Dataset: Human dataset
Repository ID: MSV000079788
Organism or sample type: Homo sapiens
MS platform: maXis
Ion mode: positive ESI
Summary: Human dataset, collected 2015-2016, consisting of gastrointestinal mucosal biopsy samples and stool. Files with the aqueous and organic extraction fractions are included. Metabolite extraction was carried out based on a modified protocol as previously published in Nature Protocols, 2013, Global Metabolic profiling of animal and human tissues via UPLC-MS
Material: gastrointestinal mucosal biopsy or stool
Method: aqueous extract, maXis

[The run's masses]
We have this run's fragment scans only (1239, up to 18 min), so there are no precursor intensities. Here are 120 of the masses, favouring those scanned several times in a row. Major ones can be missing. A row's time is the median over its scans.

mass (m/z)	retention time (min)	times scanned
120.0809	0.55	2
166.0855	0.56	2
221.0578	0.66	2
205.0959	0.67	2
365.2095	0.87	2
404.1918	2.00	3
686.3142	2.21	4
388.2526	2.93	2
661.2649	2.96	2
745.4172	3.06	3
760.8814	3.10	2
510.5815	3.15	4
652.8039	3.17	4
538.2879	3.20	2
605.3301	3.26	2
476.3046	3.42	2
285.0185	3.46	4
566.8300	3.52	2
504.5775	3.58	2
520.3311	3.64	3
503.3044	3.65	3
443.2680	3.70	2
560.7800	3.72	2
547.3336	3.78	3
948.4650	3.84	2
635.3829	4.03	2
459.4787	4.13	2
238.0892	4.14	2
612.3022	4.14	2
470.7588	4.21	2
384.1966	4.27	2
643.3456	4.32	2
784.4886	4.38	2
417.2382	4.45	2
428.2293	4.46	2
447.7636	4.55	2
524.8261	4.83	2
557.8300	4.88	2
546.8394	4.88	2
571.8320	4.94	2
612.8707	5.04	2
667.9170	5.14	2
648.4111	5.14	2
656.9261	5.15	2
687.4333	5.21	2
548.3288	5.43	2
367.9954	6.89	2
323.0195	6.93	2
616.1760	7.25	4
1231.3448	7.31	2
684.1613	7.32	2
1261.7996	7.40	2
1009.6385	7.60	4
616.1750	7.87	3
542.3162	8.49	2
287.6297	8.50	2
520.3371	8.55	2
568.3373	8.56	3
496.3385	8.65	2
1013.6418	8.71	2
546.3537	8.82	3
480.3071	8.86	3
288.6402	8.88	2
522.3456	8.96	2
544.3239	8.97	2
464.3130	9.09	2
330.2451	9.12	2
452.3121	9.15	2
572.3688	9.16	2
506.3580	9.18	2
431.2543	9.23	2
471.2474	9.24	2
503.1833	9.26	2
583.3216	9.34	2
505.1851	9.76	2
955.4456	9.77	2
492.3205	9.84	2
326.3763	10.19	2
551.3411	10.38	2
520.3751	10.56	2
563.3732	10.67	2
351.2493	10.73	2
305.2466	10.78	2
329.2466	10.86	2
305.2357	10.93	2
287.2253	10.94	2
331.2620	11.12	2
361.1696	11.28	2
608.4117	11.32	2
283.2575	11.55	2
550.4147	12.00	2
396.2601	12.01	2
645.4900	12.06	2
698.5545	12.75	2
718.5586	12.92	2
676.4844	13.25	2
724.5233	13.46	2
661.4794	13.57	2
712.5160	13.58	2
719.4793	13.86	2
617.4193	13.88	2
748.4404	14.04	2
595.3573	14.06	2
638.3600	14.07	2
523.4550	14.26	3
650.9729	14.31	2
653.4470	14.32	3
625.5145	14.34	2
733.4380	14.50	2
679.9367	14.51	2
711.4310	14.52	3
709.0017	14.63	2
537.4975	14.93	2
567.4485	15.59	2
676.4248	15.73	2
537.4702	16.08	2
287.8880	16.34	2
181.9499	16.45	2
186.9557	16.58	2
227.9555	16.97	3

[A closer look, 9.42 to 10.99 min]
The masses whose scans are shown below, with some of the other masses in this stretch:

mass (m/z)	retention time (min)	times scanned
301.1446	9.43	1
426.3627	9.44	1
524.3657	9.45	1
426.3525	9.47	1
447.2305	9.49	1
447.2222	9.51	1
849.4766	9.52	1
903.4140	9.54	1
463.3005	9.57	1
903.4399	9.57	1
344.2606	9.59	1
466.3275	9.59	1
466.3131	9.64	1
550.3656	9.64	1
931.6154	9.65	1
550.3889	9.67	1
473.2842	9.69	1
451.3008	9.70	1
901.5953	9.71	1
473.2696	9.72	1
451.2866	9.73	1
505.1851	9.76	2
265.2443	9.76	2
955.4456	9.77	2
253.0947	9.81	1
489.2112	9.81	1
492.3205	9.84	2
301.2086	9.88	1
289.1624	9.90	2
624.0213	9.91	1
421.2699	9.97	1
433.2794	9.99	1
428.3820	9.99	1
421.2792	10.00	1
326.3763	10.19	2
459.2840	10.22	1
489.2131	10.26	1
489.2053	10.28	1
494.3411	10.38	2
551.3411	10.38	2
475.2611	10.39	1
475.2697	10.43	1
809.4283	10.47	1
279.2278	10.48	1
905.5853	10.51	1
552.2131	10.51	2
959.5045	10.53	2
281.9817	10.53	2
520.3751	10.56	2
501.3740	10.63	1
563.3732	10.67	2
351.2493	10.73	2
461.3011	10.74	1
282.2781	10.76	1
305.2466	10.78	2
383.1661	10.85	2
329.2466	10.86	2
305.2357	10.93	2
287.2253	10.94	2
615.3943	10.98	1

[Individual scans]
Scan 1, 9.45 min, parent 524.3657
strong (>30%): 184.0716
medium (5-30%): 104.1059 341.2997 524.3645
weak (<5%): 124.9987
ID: Ion formula C26H55NO7P+; adduct and structure open. Likely class: Glycerophospholipids.
Fragment ions:
- m/z 524.3645 precursor
- m/z 184.0716 C5H15NO4P+
- m/z 124.9987 C2H6O4P+
- m/z 104.1059 C5H14NO+

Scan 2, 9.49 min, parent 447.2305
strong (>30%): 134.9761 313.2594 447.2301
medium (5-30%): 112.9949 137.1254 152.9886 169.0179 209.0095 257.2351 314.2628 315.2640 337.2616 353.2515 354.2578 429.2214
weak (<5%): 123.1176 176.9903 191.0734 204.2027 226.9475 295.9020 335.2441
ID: Precursor loses H2O to 429.2214. Fragments with one fitting formula: 123.1176 C9H15+.

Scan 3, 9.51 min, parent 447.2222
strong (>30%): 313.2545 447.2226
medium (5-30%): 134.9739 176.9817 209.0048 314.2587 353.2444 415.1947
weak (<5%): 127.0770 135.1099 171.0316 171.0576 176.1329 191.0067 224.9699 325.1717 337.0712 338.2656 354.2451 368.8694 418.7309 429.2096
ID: Precursor loses H2O to 429.2096, CH4O to 415.1947.

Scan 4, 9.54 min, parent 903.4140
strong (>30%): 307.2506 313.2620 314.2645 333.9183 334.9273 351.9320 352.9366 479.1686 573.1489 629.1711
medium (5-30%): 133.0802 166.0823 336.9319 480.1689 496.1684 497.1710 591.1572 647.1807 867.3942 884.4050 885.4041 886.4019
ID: Precursor loses H2O to 885.4041, 2 H2O to 867.3942.

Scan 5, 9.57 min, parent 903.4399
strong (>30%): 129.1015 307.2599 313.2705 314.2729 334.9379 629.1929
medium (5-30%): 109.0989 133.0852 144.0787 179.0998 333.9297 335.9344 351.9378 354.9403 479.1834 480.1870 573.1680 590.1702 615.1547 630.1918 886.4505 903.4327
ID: Unassigned.

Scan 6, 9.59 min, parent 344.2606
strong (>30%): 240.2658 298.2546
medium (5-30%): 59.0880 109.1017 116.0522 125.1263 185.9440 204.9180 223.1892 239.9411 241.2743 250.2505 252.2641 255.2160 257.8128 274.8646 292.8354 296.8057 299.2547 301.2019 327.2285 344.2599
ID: Ion formula probably C19H38NO2S+. A better scan would help confirm this.
Fragment ions:
- m/z 344.2599 precursor
- m/z 298.2546 C18H36NS+ (CH2O2 lost)
- m/z 250.2505 C17H32N+ (C2H6O2S lost)
- m/z 240.2658 C16H34N+ (C3H4O2S lost)
- m/z 116.0522 C5H10NS+
- m/z 109.1017 C8H13+

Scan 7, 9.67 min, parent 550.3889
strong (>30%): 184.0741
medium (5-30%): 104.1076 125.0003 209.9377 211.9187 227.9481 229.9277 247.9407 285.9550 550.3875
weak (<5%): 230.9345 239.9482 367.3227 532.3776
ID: A weak lead: LPC 20:1, C28H56NO7P, [M+H]+.
Fragment ions:
- m/z 550.3875 precursor
- m/z 532.3776 C28H55NO6P+ (H2O lost)
- m/z 125.0003 C2H6O4P+
- m/z 104.1076 C5H14NO+

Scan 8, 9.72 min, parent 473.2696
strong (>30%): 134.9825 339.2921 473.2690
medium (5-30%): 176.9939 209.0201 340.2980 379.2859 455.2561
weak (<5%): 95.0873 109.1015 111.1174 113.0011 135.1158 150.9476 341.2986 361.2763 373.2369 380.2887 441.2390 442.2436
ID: Precursor loses H2O to 455.2561. Fragments with one fitting formula: 111.1174 C8H15+, 109.1015 C8H13+.

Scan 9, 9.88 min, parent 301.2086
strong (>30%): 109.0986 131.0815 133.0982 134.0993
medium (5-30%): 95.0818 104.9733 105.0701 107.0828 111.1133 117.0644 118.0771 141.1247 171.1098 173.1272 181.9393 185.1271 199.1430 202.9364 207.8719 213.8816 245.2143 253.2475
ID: Fragments with one fitting formula: 117.0644 C4H9N2O2+.

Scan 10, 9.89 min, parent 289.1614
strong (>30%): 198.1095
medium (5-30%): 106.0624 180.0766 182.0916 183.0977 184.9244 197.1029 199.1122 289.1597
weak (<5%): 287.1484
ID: Unassigned.

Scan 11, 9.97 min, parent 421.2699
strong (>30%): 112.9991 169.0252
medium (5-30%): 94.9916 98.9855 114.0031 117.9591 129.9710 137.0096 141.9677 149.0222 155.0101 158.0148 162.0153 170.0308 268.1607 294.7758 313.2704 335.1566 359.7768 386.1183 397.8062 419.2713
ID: Ion formula probably C26H38NaO3+.
Fragment ions:
- m/z 169.0252 C9H6NaO2+
- m/z 149.0222 C8H5O3+
Chance of each structure for C26H38O3 [M+Na]+:
- Pentagestrone, CC(=O)C1(O)CCC2C3CC=C4C=C(OC5CCCC5)CCC4(C)C3CCC21C, p=11%
- none of these, p=89%

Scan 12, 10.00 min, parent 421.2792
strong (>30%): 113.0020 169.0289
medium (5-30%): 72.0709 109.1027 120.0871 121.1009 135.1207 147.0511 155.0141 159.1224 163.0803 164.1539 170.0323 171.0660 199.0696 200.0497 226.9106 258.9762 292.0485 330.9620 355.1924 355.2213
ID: Fragments with one fitting formula: 159.1224 C6H15N4O+, 121.1009 C9H13+.

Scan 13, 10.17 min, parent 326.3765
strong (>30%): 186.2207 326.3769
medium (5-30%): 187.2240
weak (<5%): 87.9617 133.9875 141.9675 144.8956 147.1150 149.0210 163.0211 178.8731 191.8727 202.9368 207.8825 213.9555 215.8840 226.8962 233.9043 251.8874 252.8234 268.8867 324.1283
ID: Tentatively Didecyl-dimethylammonium, CCCCCCCCCC[N+](C)(C)CCCCCCCCCC or a related isomer (C22H48N, [M]+). Likely class: Organonitrogen compounds.
Fragment ions:
- m/z 326.3769 precursor
- m/z 186.2207 C12H28N+ (C10H20 lost)

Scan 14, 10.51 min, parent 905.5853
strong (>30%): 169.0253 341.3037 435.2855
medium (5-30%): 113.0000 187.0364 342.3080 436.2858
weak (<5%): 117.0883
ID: Ion formula C44H91O14P2+; adduct and structure open.
Fragment ions:
- m/z 341.3037 C21H41O3+
- m/z 187.0364 C4H12O6P+
- m/z 169.0253 C4H10O5P+
- m/z 113.0000 CH6O4P+

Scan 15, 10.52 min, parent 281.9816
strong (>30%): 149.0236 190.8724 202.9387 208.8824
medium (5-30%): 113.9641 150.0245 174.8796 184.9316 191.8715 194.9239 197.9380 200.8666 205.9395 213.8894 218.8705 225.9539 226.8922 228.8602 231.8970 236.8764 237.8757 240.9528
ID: Likely inorganic or metal-containing ion. A better scan would help confirm this.

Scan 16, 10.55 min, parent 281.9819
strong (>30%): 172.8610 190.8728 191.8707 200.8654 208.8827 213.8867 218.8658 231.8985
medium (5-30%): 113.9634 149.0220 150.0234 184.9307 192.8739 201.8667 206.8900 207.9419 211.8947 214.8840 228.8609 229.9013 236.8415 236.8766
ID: Likely inorganic or metal-containing ion. A better scan would help confirm this.

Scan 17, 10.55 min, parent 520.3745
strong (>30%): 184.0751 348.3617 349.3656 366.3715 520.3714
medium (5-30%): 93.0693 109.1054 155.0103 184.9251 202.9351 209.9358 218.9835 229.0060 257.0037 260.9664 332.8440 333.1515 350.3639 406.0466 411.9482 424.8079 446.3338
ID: Ion formula probably C27H55NO6P+.
Fragment ions:
- m/z 520.3714 precursor
- m/z 366.3715 C24H48NO+ (C3H7O5P lost)
- m/z 348.3617 C24H46N+ (C3H9O6P lost)
- m/z 184.0751 C12H10NO+
- m/z 155.0103 C3H8O5P+
- m/z 93.0693 C7H9+

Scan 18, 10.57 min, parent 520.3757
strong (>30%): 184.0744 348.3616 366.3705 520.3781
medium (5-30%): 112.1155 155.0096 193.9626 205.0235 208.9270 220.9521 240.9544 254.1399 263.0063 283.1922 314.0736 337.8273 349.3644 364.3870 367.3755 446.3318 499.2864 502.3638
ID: Ion formula probably C27H55NO6P+. A better scan would help confirm this.

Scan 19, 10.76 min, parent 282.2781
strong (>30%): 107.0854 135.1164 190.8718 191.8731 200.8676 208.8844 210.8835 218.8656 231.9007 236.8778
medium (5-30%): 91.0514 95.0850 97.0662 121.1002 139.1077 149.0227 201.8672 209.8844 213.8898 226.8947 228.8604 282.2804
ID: Ion formula C18H36NO+; adduct and structure open. A better scan would help confirm this. Some main peaks are unassigned, so the spectrum may be mixed.

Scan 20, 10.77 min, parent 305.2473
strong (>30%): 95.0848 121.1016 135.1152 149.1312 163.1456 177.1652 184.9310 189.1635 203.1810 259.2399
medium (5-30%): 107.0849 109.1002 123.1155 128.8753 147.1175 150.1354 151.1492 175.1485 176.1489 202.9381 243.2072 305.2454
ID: Ion formula C20H33O2+; adduct and structure open.

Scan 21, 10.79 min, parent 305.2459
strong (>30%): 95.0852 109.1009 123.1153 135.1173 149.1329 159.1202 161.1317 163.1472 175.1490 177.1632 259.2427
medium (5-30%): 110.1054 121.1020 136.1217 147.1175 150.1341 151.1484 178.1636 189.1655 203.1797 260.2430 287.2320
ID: Ion formula C20H33O2+; adduct and structure open.
Fragment ions:
- m/z 259.2427 C19H31+ (CH2O2 lost)
- m/z 203.1797 C15H23+ (C5H10O2 lost)
- m/z 177.1632 C13H21+ (C7H12O2 lost)
- m/z 175.1490 C13H19+ (C7H14O2 lost)
- m/z 163.1472 C12H19+ (C8H14O2 lost)
- m/z 161.1317 C12H17+ (C8H16O2 lost)
- m/z 151.1484 C11H19+ (C9H14O2 lost)
- m/z 149.1329 C11H17+ (C9H16O2 lost)
- m/z 147.1175 C11H15+ (C9H18O2 lost)
- m/z 135.1173 C10H15+ (C10H18O2 lost)
- m/z 123.1153 C9H15+ (C11H18O2 lost)
- m/z 121.1020 C9H13+ (C11H20O2 lost)
- m/z 109.1009 C8H13+ (C12H20O2 lost)
- m/z 95.0852 C7H11+

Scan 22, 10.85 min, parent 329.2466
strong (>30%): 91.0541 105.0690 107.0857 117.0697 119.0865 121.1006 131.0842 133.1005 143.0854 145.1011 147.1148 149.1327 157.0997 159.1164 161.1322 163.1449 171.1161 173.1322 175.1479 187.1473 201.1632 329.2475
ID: Ion formula C22H33O2+; adduct and structure open.
Fragment ions:
- m/z 329.2475 precursor
- m/z 201.1632 C15H21+ (C7H12O2 lost)
- m/z 187.1473 C14H19+ (C8H14O2 lost)
- m/z 175.1479 C13H19+ (C9H14O2 lost)
- m/z 173.1322 C13H17+ (C9H16O2 lost)
- m/z 171.1161 C13H15+ (C9H18O2 lost)
- m/z 161.1322 C12H17+ (C10H16O2 lost)
- m/z 159.1164 C12H15+ (C10H18O2 lost)
- m/z 157.0997 C12H13+ (C10H20O2 lost)
- m/z 149.1327 C11H17+ (C11H16O2 lost)
- m/z 145.1011 C11H13+ (C11H20O2 lost)
- m/z 143.0854 C11H11+ (C11H22O2 lost)
- m/z 133.1005 C10H13+ (C12H20O2 lost)
- m/z 131.0842 C10H11+ (C12H22O2 lost)
- m/z 121.1006 C9H13+
- m/z 119.0865 C9H11+
- m/z 117.0697 C9H9+
- m/z 107.0857 C8H11+
- m/z 105.0690 C8H9+
- m/z 91.0541 C7H7+

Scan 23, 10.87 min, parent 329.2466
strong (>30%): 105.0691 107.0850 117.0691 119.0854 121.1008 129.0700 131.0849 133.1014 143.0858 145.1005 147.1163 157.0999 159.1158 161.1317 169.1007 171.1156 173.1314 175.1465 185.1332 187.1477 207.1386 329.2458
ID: Tentative: FA 22:6 (C22H32O2, [M+H]+). The chain is known only by its carbons and double bonds. Belongs to fatty acid.
Fragment ions:
- m/z 329.2458 precursor
- m/z 207.1386 C13H19O2+ (C9H14 lost)
- m/z 187.1477 C14H19+ (C8H14O2 lost)
- m/z 185.1332 C14H17+ (C8H16O2 lost)
- m/z 175.1465 C13H19+ (C9H14O2 lost)
- m/z 173.1314 C13H17+ (C9H16O2 lost)
- m/z 171.1156 C13H15+ (C9H18O2 lost)
- m/z 169.1007 C13H13+ (C9H20O2 lost)
- m/z 161.1317 C12H17+ (C10H16O2 lost)
- m/z 159.1158 C12H15+ (C10H18O2 lost)
- m/z 157.0999 C12H13+ (C10H20O2 lost)
- m/z 147.1163 C11H15+ (C11H18O2 lost)
- m/z 145.1005 C11H13+ (C11H20O2 lost)
- m/z 143.0858 C11H11+ (C11H22O2 lost)
- m/z 133.1014 C10H13+ (C12H20O2 lost)
- m/z 131.0849 C10H11+ (C12H22O2 lost)
- m/z 129.0700 C10H9+
- m/z 121.1008 C9H13+
- m/z 119.0854 C9H11+
- m/z 117.0691 C9H9+
- m/z 107.0850 C8H11+
- m/z 105.0691 C8H9+

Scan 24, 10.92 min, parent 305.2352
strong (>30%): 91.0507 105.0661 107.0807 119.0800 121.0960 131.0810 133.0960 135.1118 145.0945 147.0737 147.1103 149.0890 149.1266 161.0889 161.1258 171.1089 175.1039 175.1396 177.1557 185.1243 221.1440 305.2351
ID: No annotation.

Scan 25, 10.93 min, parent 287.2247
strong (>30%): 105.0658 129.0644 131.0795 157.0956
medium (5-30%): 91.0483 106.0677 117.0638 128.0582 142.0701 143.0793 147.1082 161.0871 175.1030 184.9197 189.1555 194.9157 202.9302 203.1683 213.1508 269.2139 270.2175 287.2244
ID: Precursor loses H2O to 269.2139.

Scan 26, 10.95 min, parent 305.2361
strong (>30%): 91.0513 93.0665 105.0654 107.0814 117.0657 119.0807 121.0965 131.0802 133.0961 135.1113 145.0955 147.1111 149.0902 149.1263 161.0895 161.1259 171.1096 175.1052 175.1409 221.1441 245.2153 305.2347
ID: Precursor loses C2H4O2 to 245.2153.

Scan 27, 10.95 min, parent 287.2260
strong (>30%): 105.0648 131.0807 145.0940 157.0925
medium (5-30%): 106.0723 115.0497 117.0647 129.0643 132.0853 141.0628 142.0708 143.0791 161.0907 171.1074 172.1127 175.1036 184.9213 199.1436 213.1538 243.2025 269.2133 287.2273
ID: No confident match or formula.

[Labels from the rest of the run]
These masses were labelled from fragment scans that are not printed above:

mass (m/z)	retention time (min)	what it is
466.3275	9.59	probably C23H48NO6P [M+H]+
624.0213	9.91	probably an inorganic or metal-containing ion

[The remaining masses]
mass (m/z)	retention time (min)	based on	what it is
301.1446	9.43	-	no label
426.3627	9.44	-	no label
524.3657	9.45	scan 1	C26H55NO7P+
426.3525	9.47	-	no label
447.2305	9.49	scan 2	no label
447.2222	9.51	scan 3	no label
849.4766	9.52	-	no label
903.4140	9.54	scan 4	no label
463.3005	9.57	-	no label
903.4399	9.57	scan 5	no label
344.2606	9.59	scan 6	tentatively C19H38NO2S+
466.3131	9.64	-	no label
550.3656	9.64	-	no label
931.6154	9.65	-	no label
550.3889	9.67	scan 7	tentatively LPC 20:1, C28H56NO7P [M+H]+
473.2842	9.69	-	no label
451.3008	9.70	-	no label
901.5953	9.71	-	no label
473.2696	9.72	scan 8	no label
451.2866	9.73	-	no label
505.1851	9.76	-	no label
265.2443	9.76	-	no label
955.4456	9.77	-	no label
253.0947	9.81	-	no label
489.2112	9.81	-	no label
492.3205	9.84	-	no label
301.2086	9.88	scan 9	no label
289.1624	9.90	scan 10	no label
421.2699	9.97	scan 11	tentatively C26H38NaO3+
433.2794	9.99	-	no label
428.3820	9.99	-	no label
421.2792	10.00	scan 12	no label
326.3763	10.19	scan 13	tentatively Didecyl-dimethylammonium or an isomer, C22H48N [M]+, usually a lab contaminant
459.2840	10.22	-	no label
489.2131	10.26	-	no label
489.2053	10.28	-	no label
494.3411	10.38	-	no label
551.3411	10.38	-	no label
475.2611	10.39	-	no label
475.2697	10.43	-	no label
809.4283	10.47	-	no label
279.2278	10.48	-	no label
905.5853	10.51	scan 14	C44H91O14P2+
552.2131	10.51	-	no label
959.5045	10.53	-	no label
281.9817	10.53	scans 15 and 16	probably an inorganic or metal-containing ion
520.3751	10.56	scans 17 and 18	tentatively C27H55NO6P+
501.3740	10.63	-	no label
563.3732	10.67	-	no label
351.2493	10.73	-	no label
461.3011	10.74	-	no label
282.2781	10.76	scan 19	probably C18H36NO+ (the spectrum may be mixed)
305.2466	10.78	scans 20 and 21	probably C20H33O2+
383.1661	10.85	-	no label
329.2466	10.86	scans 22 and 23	tentatively FA 22:6 or an isomer, C22H32O2 [M+H]+
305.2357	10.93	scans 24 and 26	no label
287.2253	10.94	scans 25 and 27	no label
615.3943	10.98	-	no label